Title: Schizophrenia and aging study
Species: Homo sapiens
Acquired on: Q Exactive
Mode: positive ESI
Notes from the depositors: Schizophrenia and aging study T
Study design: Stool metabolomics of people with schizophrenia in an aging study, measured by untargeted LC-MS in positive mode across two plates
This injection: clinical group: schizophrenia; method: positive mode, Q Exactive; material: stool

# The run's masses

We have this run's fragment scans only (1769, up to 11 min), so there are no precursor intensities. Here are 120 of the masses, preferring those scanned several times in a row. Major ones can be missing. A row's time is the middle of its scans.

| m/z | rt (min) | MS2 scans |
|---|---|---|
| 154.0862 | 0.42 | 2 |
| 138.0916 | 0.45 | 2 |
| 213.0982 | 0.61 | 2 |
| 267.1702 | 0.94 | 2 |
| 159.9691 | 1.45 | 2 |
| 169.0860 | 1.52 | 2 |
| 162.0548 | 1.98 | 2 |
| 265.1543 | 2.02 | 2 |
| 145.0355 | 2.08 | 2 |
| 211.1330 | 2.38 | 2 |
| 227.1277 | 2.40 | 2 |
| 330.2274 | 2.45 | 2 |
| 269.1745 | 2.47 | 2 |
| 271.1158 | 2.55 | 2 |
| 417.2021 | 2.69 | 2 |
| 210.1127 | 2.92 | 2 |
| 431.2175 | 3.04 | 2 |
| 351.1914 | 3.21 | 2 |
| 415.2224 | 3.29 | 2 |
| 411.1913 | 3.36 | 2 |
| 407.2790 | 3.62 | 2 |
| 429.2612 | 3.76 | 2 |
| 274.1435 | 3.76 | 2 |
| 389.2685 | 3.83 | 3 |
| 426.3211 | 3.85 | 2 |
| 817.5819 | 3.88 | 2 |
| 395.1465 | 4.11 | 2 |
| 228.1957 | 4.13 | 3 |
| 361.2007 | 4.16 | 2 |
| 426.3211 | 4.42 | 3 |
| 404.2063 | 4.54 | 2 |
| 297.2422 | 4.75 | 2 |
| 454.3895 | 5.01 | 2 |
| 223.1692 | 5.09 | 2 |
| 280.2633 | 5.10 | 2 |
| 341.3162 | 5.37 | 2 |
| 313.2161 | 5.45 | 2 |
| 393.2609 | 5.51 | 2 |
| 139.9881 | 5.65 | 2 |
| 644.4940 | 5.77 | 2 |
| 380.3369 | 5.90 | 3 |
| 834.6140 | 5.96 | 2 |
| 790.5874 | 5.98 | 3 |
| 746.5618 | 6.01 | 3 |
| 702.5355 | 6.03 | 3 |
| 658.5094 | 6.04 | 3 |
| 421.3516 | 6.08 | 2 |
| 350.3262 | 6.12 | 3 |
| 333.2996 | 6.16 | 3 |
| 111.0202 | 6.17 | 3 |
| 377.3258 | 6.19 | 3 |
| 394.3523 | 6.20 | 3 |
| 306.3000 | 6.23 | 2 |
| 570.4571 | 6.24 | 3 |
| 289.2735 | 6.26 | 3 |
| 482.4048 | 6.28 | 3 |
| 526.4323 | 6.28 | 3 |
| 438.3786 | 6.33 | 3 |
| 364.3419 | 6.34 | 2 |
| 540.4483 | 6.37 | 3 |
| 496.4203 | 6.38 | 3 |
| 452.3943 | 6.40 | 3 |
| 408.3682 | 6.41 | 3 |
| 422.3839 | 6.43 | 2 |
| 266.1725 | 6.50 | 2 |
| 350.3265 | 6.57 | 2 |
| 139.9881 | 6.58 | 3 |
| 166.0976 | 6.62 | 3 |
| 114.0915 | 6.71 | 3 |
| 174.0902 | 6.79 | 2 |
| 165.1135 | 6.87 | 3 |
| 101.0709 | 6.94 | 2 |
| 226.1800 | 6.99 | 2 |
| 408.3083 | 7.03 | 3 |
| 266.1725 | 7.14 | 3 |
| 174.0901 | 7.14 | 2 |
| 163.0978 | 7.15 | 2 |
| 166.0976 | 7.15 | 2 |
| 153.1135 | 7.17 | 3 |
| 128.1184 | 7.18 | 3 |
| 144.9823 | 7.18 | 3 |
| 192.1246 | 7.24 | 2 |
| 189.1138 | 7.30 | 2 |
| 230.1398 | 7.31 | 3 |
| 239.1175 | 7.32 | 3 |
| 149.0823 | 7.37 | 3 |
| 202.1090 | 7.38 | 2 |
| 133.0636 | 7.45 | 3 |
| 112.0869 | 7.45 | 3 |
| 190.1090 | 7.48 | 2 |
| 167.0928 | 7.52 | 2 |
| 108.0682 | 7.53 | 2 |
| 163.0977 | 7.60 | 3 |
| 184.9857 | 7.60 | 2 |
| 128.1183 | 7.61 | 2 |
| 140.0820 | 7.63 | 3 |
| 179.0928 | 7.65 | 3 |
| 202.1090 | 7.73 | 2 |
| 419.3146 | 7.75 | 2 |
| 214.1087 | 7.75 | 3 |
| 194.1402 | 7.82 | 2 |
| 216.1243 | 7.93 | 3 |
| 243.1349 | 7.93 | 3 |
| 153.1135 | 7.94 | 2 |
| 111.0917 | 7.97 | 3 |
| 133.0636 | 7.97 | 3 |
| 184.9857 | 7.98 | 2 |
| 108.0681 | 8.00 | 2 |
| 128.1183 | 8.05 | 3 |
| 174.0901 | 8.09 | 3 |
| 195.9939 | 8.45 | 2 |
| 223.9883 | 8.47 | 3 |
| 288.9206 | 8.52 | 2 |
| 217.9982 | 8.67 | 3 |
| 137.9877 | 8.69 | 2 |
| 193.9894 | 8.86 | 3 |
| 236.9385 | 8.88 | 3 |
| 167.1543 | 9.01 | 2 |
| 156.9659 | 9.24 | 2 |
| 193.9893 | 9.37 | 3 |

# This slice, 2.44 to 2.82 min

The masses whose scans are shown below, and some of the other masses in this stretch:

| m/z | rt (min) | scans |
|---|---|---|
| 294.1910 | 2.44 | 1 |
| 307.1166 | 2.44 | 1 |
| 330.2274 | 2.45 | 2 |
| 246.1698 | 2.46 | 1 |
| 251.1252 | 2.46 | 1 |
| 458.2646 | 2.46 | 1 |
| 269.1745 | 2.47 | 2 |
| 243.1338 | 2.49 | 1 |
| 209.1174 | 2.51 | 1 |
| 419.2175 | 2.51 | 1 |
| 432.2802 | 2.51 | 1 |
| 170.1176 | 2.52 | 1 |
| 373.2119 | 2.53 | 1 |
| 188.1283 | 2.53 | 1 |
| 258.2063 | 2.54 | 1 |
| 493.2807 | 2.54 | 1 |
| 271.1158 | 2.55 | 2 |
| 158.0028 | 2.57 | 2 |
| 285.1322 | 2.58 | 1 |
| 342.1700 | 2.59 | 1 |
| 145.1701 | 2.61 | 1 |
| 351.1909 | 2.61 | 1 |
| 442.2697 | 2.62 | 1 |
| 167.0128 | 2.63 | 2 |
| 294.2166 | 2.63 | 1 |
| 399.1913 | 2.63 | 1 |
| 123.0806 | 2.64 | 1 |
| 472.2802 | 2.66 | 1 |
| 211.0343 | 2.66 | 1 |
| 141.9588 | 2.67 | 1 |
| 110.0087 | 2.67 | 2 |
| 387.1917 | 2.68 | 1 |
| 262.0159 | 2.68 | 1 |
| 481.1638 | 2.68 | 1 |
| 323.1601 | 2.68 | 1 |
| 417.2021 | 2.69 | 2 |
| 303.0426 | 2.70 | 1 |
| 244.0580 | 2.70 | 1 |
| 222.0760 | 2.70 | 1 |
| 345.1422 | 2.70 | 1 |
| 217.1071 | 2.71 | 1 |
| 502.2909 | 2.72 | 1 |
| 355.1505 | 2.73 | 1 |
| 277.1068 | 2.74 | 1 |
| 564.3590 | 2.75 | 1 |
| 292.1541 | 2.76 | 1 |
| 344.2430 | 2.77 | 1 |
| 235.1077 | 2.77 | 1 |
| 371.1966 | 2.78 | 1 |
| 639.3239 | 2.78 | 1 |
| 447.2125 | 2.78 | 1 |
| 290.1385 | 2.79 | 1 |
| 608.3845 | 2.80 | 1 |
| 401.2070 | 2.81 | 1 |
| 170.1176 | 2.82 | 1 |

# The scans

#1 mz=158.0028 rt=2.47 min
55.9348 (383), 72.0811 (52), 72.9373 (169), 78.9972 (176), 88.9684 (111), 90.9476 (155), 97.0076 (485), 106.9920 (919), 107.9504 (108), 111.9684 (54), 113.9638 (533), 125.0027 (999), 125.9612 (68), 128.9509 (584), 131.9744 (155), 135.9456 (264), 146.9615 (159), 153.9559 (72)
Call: Probably not a sample metabolite as such: iron adduct ion, FeC5H10O2+. This scan alone may not settle the call. Confidence 0.95.

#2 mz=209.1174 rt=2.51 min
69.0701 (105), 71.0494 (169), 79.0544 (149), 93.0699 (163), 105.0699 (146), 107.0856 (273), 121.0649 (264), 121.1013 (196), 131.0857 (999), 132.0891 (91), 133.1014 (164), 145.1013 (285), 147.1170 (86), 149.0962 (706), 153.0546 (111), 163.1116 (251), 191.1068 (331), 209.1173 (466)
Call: The ion is C12H17O3+. Confidence 1.00.
Peaks:
  69.0701: C5H9+
  71.0494: C4H7O+
  79.0544: C6H7+
  93.0699: C7H9+
  105.0699: C8H9+
  107.0856: C8H11+
  121.0649: C8H9O+ (C4H8O2 lost)
  121.1013: C9H13+ (C3H4O3 lost)
  131.0857: C10H11+ (C2H6O3 lost)
  133.1014: C10H13+ (C2H4O3 lost)
  145.1013: C11H13+ (CH2O2 + H2O lost)
  147.1170: C11H15+ (CH2O3 lost)
  149.0962: C10H13O+ (C2H4O2 lost)
  153.0546: C8H9O3+ (C4H8 lost)
  163.1116: C11H15O+ (CH2O2 lost)
  191.1068: C12H15O2+ (H2O lost)
  209.1173: C12H17O3+ precursor

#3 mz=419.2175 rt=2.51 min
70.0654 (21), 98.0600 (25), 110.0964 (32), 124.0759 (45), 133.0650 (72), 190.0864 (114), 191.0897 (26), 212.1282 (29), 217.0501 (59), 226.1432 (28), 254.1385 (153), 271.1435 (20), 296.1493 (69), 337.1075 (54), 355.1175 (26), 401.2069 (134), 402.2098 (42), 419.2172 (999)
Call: Ion C22H31N2O6+, likely [M+H]+ of C22H30N2O6; structure open. Confidence 0.93.
Peaks:
  70.0654: C4H8N+
  98.0600: C5H8NO+
  110.0964: C7H12N+
  124.0759: C7H10NO+
  133.0650: C9H9O+
  190.0864: C11H12NO2+
  212.1282: C11H18NO3+
  217.0501: C12H9O4+
  226.1432: C12H20NO3+
  254.1385: C13H20NO4+
  271.1435: C16H19N2O2+
  296.1493: C15H22NO5+
  401.2069: C22H29N2O5+ (H2O lost)
  419.2172: C22H31N2O6+ precursor

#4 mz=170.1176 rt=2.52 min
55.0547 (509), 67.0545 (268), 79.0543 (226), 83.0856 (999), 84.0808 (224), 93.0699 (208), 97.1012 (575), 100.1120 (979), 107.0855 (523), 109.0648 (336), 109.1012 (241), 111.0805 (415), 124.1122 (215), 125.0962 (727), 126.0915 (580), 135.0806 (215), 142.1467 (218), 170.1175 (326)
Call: The ion is C9H16NO2+. Confidence 1.00.
Peaks:
  55.0547: C4H7+
  67.0545: C5H7+
  79.0543: C6H7+ (C3H9NO2 lost)
  83.0856: C6H11+ (C3H5NO2 lost)
  84.0808: C5H10N+ (C4H6O2 lost)
  93.0699: C7H9+ (C2H7NO2 lost)
  97.1012: C7H13+ (C2H3NO2 lost)
  100.1120: C6H14N+ (C3H2O2 lost)
  107.0855: C8H11+ (CH5NO2 lost)
  109.0648: C7H9O+ (C2H7NO lost)
  109.1012: C8H13+ (CH3NO2 lost)
  111.0805: C7H11O+ (C2H5NO lost)
  124.1122: C8H14N+ (CH2O2 lost)
  125.0962: C8H13O+ (CH3NO lost)
  126.0915: C7H12NO+ (C2H4O lost)
  135.0806: C9H11O+ (H2O + NH3 lost)
  170.1175: C9H16NO2+ precursor

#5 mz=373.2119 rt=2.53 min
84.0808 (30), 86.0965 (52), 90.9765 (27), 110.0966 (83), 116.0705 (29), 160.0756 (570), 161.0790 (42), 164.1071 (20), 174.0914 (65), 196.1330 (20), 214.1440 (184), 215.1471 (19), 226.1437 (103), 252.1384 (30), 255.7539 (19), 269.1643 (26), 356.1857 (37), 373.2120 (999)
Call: The ion is C21H29N2O4+. Confidence 1.00.
Peaks:
  84.0808: C5H10N+
  86.0965: C5H12N+
  110.0966: C7H12N+
  116.0705: C5H10NO2+
  160.0756: C10H10NO+
  174.0914: C11H12NO+
  214.1440: C11H20NO3+
  226.1437: C12H20NO3+
  252.1384: C17H18NO+
  269.1643: C17H21N2O+
  356.1857: C21H26NO4+ (NH3 lost)
  373.2120: C21H29N2O4+ precursor

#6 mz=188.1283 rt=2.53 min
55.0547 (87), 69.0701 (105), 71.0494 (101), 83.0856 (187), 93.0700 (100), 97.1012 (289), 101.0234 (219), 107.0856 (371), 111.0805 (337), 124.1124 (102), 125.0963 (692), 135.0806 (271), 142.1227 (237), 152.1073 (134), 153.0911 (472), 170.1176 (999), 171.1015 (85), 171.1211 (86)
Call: Tentatively 9-amino-9-oxononanoic acid, NC(=O)CCCCCCCC(=O)O (C9H17NO3, [M+H]+). Confidence 0.50. Likely class: Fatty Acyls.
Possible structures for C9H17NO3 [M+H]+ (probability):
  9-amino-9-oxononanoic acid, NC(=O)CCCCCCCC(=O)O 0.50
  8-amino-7-oxononanoic acid, CC(N)C(=O)CCCCCC(=O)O 0.07
  8-amino-2-methyl-8-oxooctanoic acid, CC(CCCCCC(N)=O)C(=O)O 0.05
  none of these 0.38
Peaks:
  55.0547: C4H7+
  69.0701: C5H9+
  71.0494: C4H7O+
  83.0856: C6H11+
  93.0700: C7H9+
  97.1012: C7H13+ (C2H5NO3 lost)
  101.0234: C4H5O3+ (C5H13N lost)
  107.0856: C8H11+
  111.0805: C7H11O+ (C2H7NO2 lost)
  124.1124: C8H14N+ (CH2O2 + H2O lost)
  125.0963: C8H13O+ (CH5NO2 lost)
  135.0806: C9H11O+ (2 H2O + NH3 lost)
  142.1227: C8H16NO+ (CH2O2 lost)
  152.1073: C9H14NO+ (2 H2O lost)
  153.0911: C9H13O2+ (H2O + NH3 lost)
  170.1176: C9H16NO2+ (H2O lost)
  171.1015: C9H15O3+ (NH3 lost)

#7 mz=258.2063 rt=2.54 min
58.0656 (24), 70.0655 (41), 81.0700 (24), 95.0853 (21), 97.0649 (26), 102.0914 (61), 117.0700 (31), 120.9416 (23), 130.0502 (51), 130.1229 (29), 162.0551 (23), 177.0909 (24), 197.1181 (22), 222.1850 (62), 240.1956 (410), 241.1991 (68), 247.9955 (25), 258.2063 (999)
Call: Ion C14H28NO3+, likely [M+H]+ of C14H27NO3; structure open. Confidence 0.82.
Possible structures for C14H27NO3 [M+H]+ (probability):
  CC1NC(CCCCCCCC(=O)O)CCC1O 0.15
  none of these 0.85
Peaks:
  58.0656: C3H8N+
  70.0655: C4H8N+
  81.0700: C6H9+
  95.0853: C7H11+
  97.0649: C6H9O+
  102.0914: C5H12NO+
  117.0700: C9H9+
  130.0502: C5H8NO3+
  130.1229: C7H16NO+
  222.1850: C14H24NO+ (2 H2O lost)
  240.1956: C14H26NO2+ (H2O lost)
  258.2063: C14H28NO3+ precursor

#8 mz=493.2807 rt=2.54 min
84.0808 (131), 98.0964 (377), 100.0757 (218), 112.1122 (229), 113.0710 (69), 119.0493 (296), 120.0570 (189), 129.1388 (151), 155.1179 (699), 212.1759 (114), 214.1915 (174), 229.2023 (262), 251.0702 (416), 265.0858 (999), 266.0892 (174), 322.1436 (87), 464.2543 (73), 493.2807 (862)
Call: Tentatively O=C1C2c3cc(ccc3OC2c2ccc(O)cc2)C2CC(O)=NCCCN1CCCCNCCCN2 or a related isomer (C28H36N4O4, [M+H]+). Confidence 0.51. Likely class: 2-arylbenzofuran flavonoids.
Possible structures for C28H36N4O4 [M+H]+ (probability):
  O=C1C2c3cc(ccc3OC2c2ccc(O)cc2)C2CC(O)=NCCCN1CCCCNCCCN2 0.35
  O=C1CC2NCCCNCCCCN(CCCN1)C(=O)C=Cc1ccc(O)c(c1)Oc1ccc2cc1 0.12
  O=C1CC2NCCCNCCCCN(CCCN1)C(=O)C1c3c(cccc32)OC1c1ccc(O)cc1 0.11
  O=C1CC2NCCCCNCCCN(CCCN1)C(=O)C1c3cc2ccc3OC1c1ccc(O)cc1 0.06
  none of these 0.36
Peaks:
  84.0808: C5H10N+
  98.0964: C6H12N+
  100.0757: C5H10NO+
  112.1122: C7H14N+
  113.0710: C5H9N2O+
  119.0493: C8H7O+
  120.0570: C8H8O+•
  129.1388: C7H17N2+
  155.1179: C8H15N2O+
  212.1759: C11H22N3O+
  214.1915: C11H24N3O+
  229.2023: C11H25N4O+
  251.0702: C16H11O3+
  265.0858: C17H13O3+
  322.1436: C20H20NO3+
  464.2543: C27H34N3O4+ (CH3N lost)
  493.2807: C28H37N4O4+ precursor

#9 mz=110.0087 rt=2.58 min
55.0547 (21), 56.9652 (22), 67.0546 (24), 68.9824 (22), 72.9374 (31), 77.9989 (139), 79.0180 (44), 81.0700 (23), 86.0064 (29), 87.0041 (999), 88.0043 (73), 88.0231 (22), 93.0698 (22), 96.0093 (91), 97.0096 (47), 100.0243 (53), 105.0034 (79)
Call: Probably not a sample metabolite as such: magnesium adduct ion, MgC3H4NO2+. Confidence 0.94.

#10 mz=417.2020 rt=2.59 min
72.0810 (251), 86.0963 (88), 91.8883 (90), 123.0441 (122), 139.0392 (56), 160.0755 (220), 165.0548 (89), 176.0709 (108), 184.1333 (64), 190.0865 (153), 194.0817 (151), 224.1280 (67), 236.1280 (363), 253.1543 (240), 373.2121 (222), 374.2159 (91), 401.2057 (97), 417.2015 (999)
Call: Ion C22H29N2O6+, likely [M+H]+ of C22H28N2O6; structure open. Confidence 0.70.
Possible structures for C22H28N2O6 [M+H]+ (probability):
  COc1cc(OC)cc(C(=O)NCCCCNC(=O)c2cc(OC)cc(OC)c2)c1 0.07
  O=C(CCc1ccc(O)cc1O)NCCCCNC(=O)CCc1ccc(O)cc1O 0.05
  COc1cccc(C(=O)NCCCCNC(=O)c2cccc(OC)c2OC)c1OC 0.04
  COc1cc(CC(=O)NCCCCNC(=O)Cc2ccc(O)c(OC)c2)ccc1O 0.04
  Cc1cc(O)c(C)c(O)c1C(=O)Oc1cc(C)c(C(=O)NCCCCN)c(O)c1C (in silico) 0.04
  none of these 0.76
Peaks:
  72.0810: C4H10N+
  86.0963: C5H12N+
  123.0441: C7H7O2+
  139.0392: C7H7O3+
  160.0755: C10H10NO+
  165.0548: C9H9O3+
  176.0709: C10H10NO2+
  184.1333: C10H18NO2+
  190.0865: C11H12NO2+
  194.0817: C10H12NO3+
  224.1280: C12H18NO3+
  236.1280: C13H18NO3+
  253.1543: C13H21N2O3+
  373.2121: C21H29N2O4+ (CO2 lost)
  417.2015: C22H29N2O6+ precursor

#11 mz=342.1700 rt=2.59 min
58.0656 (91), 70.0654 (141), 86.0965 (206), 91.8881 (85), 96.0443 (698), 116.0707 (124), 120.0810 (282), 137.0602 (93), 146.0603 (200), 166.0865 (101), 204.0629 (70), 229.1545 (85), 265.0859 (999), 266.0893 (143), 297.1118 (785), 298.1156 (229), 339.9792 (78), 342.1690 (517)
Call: The ion is C20H24NO4+. Confidence 0.98.
Peaks:
  58.0656: C3H8N+
  70.0654: C4H8N+
  86.0965: C5H12N+
  96.0443: C5H6NO+
  116.0707: C5H10NO2+
  120.0810: C8H10N+
  137.0602: C8H9O2+
  146.0603: C9H8NO+
  166.0865: C9H12NO2+
  265.0859: C17H13O3+
  297.1118: C18H17O4+ (C2H7N lost)
  342.1690: C20H24NO4+ precursor

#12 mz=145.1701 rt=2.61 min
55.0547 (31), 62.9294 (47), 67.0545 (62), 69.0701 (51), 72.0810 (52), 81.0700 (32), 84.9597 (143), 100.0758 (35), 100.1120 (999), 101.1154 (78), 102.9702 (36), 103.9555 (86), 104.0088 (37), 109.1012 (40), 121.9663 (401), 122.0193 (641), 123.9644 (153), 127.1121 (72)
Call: Ion C8H21N2+, likely [M+H]+ of C8H20N2; structure open. Some main peaks are unassigned, so the spectrum may be mixed.

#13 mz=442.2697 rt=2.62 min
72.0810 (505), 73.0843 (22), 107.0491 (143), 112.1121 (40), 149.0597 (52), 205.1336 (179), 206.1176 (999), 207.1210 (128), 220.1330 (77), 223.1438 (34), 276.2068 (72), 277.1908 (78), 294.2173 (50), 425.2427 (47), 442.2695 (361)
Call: Ion C25H36N3O4+, likely [M+H]+ of C25H35N3O4; structure open. Confidence 0.96. Likely class: Phenols.
Possible structures for C25H35N3O4 [M+H]+ (probability):
  NCCCCN(CCCNC(=O)CCc1ccc(O)cc1)C(=O)CCc1ccc(O)cc1 (in silico) 0.17
  O=C(CCc1ccc(O)cc1)NCCCCNCCCNC(=O)CCc1ccc(O)cc1 (in silico) 0.03
  none of these 0.80
Peaks:
  72.0810: C4H10N+
  107.0491: C7H7O+
  149.0597: C9H9O2+
  205.1336: C12H17N2O+
  206.1176: C12H16NO2+
  220.1330: C13H18NO2+
  276.2068: C16H26N3O+
  277.1908: C16H25N2O2+
  294.2173: C16H28N3O2+
  425.2427: C25H33N2O4+ (NH3 lost)
  442.2695: C25H36N3O4+ precursor

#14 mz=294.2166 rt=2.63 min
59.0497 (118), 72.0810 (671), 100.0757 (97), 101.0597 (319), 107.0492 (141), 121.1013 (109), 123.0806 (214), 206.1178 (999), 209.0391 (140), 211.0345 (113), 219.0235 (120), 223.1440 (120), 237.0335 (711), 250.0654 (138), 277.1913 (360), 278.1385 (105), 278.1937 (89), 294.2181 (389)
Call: Losses from the precursor: NH3 to 277.1913. Fragments with one fitting formula: 123.0806 C8H11O+, 121.1013 C9H13+, 107.0492 C7H7O+, 101.0597 C5H9O2+, 100.0757 C5H10NO+, 72.0810 C4H10N+, 59.0497 C3H7O+. No formula scored well. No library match.

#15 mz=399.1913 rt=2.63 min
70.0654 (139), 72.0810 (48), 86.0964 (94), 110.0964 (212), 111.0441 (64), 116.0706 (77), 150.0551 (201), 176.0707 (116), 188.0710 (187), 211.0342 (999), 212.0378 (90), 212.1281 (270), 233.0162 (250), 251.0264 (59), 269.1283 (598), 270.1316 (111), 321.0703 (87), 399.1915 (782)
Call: Elutes with scan 10, and the two masses fit one molecule, C22H28N2O6, as [M+H]+ there and [M+H-H2O]+ here. So this ion is probably C22H27N2O5+.
Peaks:
  70.0654: C4H8N+
  72.0810: C4H10N+
  86.0964: C5H12N+
  110.0964: C7H12N+
  111.0441: C6H7O2+
  116.0706: C5H10NO2+
  150.0551: C8H8NO2+
  176.0707: C10H10NO2+
  188.0710: C11H10NO2+
  211.0342: C8H7N2O5+
  212.1281: C11H18NO3+
  269.1283: C16H17N2O2+
  399.1915: C22H27N2O5+ precursor

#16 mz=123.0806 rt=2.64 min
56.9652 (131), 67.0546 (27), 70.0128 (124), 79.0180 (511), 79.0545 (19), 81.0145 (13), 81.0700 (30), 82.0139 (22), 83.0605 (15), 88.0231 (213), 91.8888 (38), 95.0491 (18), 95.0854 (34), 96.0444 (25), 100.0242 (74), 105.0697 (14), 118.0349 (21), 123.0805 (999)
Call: Ion C8H11O+, likely [M+H]+ of C8H10O; structure open.

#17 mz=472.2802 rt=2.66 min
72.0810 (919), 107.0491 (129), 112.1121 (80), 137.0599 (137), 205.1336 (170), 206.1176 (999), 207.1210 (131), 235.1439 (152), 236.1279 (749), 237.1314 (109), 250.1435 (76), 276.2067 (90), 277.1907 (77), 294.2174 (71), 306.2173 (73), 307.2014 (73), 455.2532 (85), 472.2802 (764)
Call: Ion C26H38N3O5+, likely [M+H]+ of C26H37N3O5; structure open. Confidence 0.94. Likely class: Phenols.
Possible structures for C26H37N3O5 [M+H]+ (probability):
  COc1cc(CCC(=O)NCCCN(CCCCN)C(=O)CCc2ccc(O)cc2)ccc1O (in silico) 0.12
  COc1cc(CCC(=O)N(CCCCN)CCCNC(=O)CCc2ccc(O)cc2)ccc1O (in silico) 0.05
  none of these 0.83
Peaks:
  72.0810: C4H10N+
  107.0491: C7H7O+
  112.1121: C7H14N+
  137.0599: C8H9O2+
  205.1336: C12H17N2O+
  206.1176: C12H16NO2+
  235.1439: C13H19N2O2+
  236.1279: C13H18NO3+
  250.1435: C14H20NO3+
  276.2067: C16H26N3O+
  277.1907: C16H25N2O2+
  294.2174: C16H28N3O2+
  306.2173: C17H28N3O2+
  307.2014: C17H27N2O3+
  455.2532: C26H35N2O5+ (NH3 lost)
  472.2802: C26H38N3O5+ precursor

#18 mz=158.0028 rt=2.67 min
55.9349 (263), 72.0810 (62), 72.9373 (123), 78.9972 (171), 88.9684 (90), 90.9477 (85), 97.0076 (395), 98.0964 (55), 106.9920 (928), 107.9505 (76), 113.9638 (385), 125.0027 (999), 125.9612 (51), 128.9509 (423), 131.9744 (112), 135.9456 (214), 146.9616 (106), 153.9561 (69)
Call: No formula scored well. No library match.

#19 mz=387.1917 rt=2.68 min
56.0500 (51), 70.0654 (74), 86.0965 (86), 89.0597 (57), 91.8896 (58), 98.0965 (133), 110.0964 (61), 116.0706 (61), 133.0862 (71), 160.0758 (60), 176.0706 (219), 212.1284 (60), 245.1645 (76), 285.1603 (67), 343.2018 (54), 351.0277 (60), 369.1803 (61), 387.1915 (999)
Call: Ion C21H27N2O5+, likely [M+H]+ of C21H26N2O5; structure open. Confidence 0.70.
Peaks:
  56.0500: C3H6N+
  70.0654: C4H8N+
  86.0965: C5H12N+
  98.0965: C6H12N+
  110.0964: C7H12N+
  116.0706: C5H10NO2+
  160.0758: C10H10NO+
  176.0706: C10H10NO2+
  212.1284: C11H18NO3+
  245.1645: C15H21N2O+
  285.1603: C17H21N2O2+
  343.2018: C20H27N2O3+ (CO2 lost)
  369.1803: C21H25N2O4+ (H2O lost)
  387.1915: C21H27N2O5+ precursor

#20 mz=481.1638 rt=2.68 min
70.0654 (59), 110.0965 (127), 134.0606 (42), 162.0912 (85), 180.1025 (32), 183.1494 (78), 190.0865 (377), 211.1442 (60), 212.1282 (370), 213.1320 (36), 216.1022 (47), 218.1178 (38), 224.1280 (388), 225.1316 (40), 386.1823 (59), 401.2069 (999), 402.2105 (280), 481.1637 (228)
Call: Losses from the precursor: SO3 to 401.2069. Fragments with one fitting formula: 110.0965 C7H12N+, 70.0654 C4H8N+. Tentative formulas, best first: C22H29N2O8S+, score 0.50. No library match.

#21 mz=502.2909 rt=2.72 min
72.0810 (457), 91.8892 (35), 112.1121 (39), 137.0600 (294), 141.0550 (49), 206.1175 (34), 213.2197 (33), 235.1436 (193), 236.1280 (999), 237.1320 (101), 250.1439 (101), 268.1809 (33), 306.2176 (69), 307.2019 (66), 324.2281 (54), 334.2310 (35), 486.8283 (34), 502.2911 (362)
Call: Ion C27H40N3O6+, likely [M+H]+ of C27H39N3O6; structure open. Confidence 0.95.
Possible structures for C27H39N3O6 [M+H]+ (probability):
  COc1cc(CCC(=O)NCCCCNCCCNC(=O)CCc2ccc(O)c(OC)c2)ccc1O (in silico) 0.16
  COc1ccc(CCC(=O)NCCCCNCCCNC(=O)CCc2ccc(OC)c(O)c2)cc1O (in silico) 0.03
  none of these 0.81
Peaks:
  72.0810: C4H10N+
  137.0600: C8H9O2+
  141.0550: C7H9O3+
  235.1436: C13H19N2O2+
  236.1280: C13H18NO3+
  250.1439: C14H20NO3+
  306.2176: C17H28N3O2+
  307.2019: C17H27N2O3+
  324.2281: C17H30N3O3+
  502.2911: C27H40N3O6+ precursor

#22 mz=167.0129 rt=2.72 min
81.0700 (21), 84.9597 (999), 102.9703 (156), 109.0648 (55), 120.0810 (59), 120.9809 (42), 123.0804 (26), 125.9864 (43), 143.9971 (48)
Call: Probably not a sample metabolite as such: calcium adduct ion, CaC5H7N2O2+. Confidence 0.54.

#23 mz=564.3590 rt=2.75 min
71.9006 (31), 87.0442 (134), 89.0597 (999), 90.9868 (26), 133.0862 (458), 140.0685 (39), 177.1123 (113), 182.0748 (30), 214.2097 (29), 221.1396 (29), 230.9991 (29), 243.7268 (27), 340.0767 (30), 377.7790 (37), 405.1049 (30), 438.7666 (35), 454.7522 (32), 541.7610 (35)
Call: [M+NH4]+ of C24H50O13: dodecaethylene glycol, OCCOCCOCCOCCOCCOCCOCCOCCOCCOCCOCCOCCO. Confidence 0.94.
Possible structures for C24H50O13 [M+NH4]+ (probability):
  dodecaethylene glycol, OCCOCCOCCOCCOCCOCCOCCOCCOCCOCCOCCOCCO 0.94
  none of these 0.06
Peaks:
  87.0442: C4H7O2+
  89.0597: C4H9O2+
  133.0862: C6H13O3+
  177.1123: C8H17O4+

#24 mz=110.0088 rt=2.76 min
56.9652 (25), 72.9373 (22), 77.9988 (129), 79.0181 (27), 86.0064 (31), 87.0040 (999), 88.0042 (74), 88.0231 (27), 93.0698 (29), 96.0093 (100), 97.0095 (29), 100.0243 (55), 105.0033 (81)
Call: Probably not a sample metabolite as such: magnesium adduct ion, MgC3H4NO2+. Confidence 0.94.

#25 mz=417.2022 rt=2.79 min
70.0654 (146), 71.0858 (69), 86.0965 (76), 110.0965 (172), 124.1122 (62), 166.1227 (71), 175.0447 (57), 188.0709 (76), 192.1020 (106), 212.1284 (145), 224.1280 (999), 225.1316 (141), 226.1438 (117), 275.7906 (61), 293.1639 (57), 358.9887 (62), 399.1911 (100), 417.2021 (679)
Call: Ion C22H29N2O6+, likely [M+H]+ of C22H28N2O6; structure open. Confidence 0.78.
Possible structures for C22H28N2O6 [M+H]+ (probability):
  CC(=O)c1ccccc1NC(=O)COC(=O)C1(CC(=O)N2CCOCC2)CCCC1 0.19
  none of these 0.81
Peaks:
  70.0654: C4H8N+
  71.0858: C5H11+
  86.0965: C5H12N+
  110.0965: C7H12N+
  124.1122: C8H14N+
  166.1227: C10H16NO+
  188.0709: C11H10NO2+
  192.1020: C11H14NO2+
  212.1284: C11H18NO3+
  224.1280: C12H18NO3+
  226.1438: C12H20NO3+
  399.1911: C22H27N2O5+ (H2O lost)
  417.2021: C22H29N2O6+ precursor

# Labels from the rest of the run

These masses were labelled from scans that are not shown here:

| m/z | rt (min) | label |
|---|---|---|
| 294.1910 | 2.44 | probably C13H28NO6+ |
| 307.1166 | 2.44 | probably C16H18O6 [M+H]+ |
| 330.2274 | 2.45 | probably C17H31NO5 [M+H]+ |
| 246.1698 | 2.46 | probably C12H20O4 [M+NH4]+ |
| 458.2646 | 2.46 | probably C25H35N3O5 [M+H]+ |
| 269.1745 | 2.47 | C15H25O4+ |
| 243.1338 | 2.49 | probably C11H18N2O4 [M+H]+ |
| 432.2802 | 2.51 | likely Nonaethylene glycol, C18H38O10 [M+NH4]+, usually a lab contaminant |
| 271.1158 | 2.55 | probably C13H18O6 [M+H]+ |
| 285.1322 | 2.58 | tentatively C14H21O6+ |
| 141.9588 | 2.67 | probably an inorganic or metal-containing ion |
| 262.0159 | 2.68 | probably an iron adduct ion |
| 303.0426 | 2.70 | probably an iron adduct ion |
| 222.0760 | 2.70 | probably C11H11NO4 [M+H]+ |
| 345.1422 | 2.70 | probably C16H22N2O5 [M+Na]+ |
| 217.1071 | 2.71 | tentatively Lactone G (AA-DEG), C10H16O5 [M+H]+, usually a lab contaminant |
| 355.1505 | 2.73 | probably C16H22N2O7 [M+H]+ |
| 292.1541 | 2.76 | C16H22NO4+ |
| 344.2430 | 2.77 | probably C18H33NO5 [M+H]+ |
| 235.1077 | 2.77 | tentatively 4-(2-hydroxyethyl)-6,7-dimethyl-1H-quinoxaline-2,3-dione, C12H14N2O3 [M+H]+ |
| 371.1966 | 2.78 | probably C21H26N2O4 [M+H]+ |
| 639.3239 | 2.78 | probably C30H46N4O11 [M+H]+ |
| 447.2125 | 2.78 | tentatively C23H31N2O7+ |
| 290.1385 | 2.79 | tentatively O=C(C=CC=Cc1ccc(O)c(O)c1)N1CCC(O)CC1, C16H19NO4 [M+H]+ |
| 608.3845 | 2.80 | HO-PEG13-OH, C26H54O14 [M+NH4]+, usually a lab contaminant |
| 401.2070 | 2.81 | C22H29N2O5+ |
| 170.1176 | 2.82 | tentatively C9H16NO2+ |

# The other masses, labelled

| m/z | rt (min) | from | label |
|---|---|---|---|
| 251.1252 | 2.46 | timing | probably [M+Na]+ of the molecule that gives 246.1698 (C12H20O4) |
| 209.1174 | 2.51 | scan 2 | C12H17O3+ |
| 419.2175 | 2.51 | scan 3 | probably C22H30N2O6 [M+H]+ |
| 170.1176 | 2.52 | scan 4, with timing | probably [M+H-H2O]+ of the molecule that gives 188.1283 (tentatively 9-amino-9-oxononanoic acid) |
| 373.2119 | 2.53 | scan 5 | C21H29N2O4+ |
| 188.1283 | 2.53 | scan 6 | tentatively 9-amino-9-oxononanoic acid, C9H17NO3 [M+H]+ |
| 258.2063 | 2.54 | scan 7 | probably C14H27NO3 [M+H]+ |
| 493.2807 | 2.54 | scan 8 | tentatively O=C1C2c3cc(ccc3OC2c2ccc(O)cc2)C2CC(O)=NCCCN1CCCCNCCCN2 or an isomer, C28H36N4O4 [M+H]+ |
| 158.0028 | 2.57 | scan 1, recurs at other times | probably an iron adduct ion (perhaps background, or a peak's tail) |
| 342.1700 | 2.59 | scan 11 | C20H24NO4+ |
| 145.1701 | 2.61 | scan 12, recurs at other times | probably C8H20N2 [M+H]+ (the spectrum may be mixed) (perhaps background, or a peak's tail) |
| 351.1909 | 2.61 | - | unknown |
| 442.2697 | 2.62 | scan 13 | probably C25H35N3O4 [M+H]+ |
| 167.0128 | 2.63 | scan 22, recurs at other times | probably a calcium adduct ion (perhaps background, or a peak's tail) |
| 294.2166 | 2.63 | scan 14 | unknown |
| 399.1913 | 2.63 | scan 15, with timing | probably [M+H-H2O]+ of the molecule that gives 417.2021 (C22H28N2O6) |
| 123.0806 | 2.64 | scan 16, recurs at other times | probably C8H10O [M+H]+ (perhaps background, or a peak's tail) |
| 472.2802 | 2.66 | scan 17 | probably C26H37N3O5 [M+H]+ |
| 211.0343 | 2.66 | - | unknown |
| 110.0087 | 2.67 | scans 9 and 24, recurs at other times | probably a magnesium adduct ion (perhaps background, or a peak's tail) |
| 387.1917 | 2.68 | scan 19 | probably C21H26N2O5 [M+H]+ |
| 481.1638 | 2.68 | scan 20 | unknown |
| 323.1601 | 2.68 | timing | probably [M+H]+ of the molecule that gives 345.1422 (C16H22N2O5) |
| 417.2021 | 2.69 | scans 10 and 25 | probably C22H28N2O6 [M+H]+ |
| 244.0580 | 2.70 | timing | probably [M+Na]+ of the molecule that gives 222.0760 (C11H11NO4) |
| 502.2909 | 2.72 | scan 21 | probably C27H39N3O6 [M+H]+ |
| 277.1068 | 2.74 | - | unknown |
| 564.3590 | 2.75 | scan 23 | dodecaethylene glycol, C24H50O13 [M+NH4]+, usually a lab contaminant |

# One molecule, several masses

- At 2.46 min, 2 masses probably come from one molecule, C12H20O4: 246.1698 [M+NH4]+ and 251.1252 [M+Na]+.
- At 2.53 min, 2 masses probably come from one molecule, tentatively 9-amino-9-oxononanoic acid (C9H17NO3): 188.1283 [M+H]+ and 170.1176 [M+H-H2O]+.
- At 2.69 min, 2 masses probably come from one molecule, C22H28N2O6: 417.2021 [M+H]+ and 399.1913 [M+H-H2O]+.
- At 2.70 min, 2 masses probably come from one molecule, C11H11NO4: 222.0760 [M+H]+ and 244.0580 [M+Na]+.
- At 2.70 min, 2 masses probably come from one molecule, C16H22N2O5: 345.1422 [M+Na]+ and 323.1601 [M+H]+.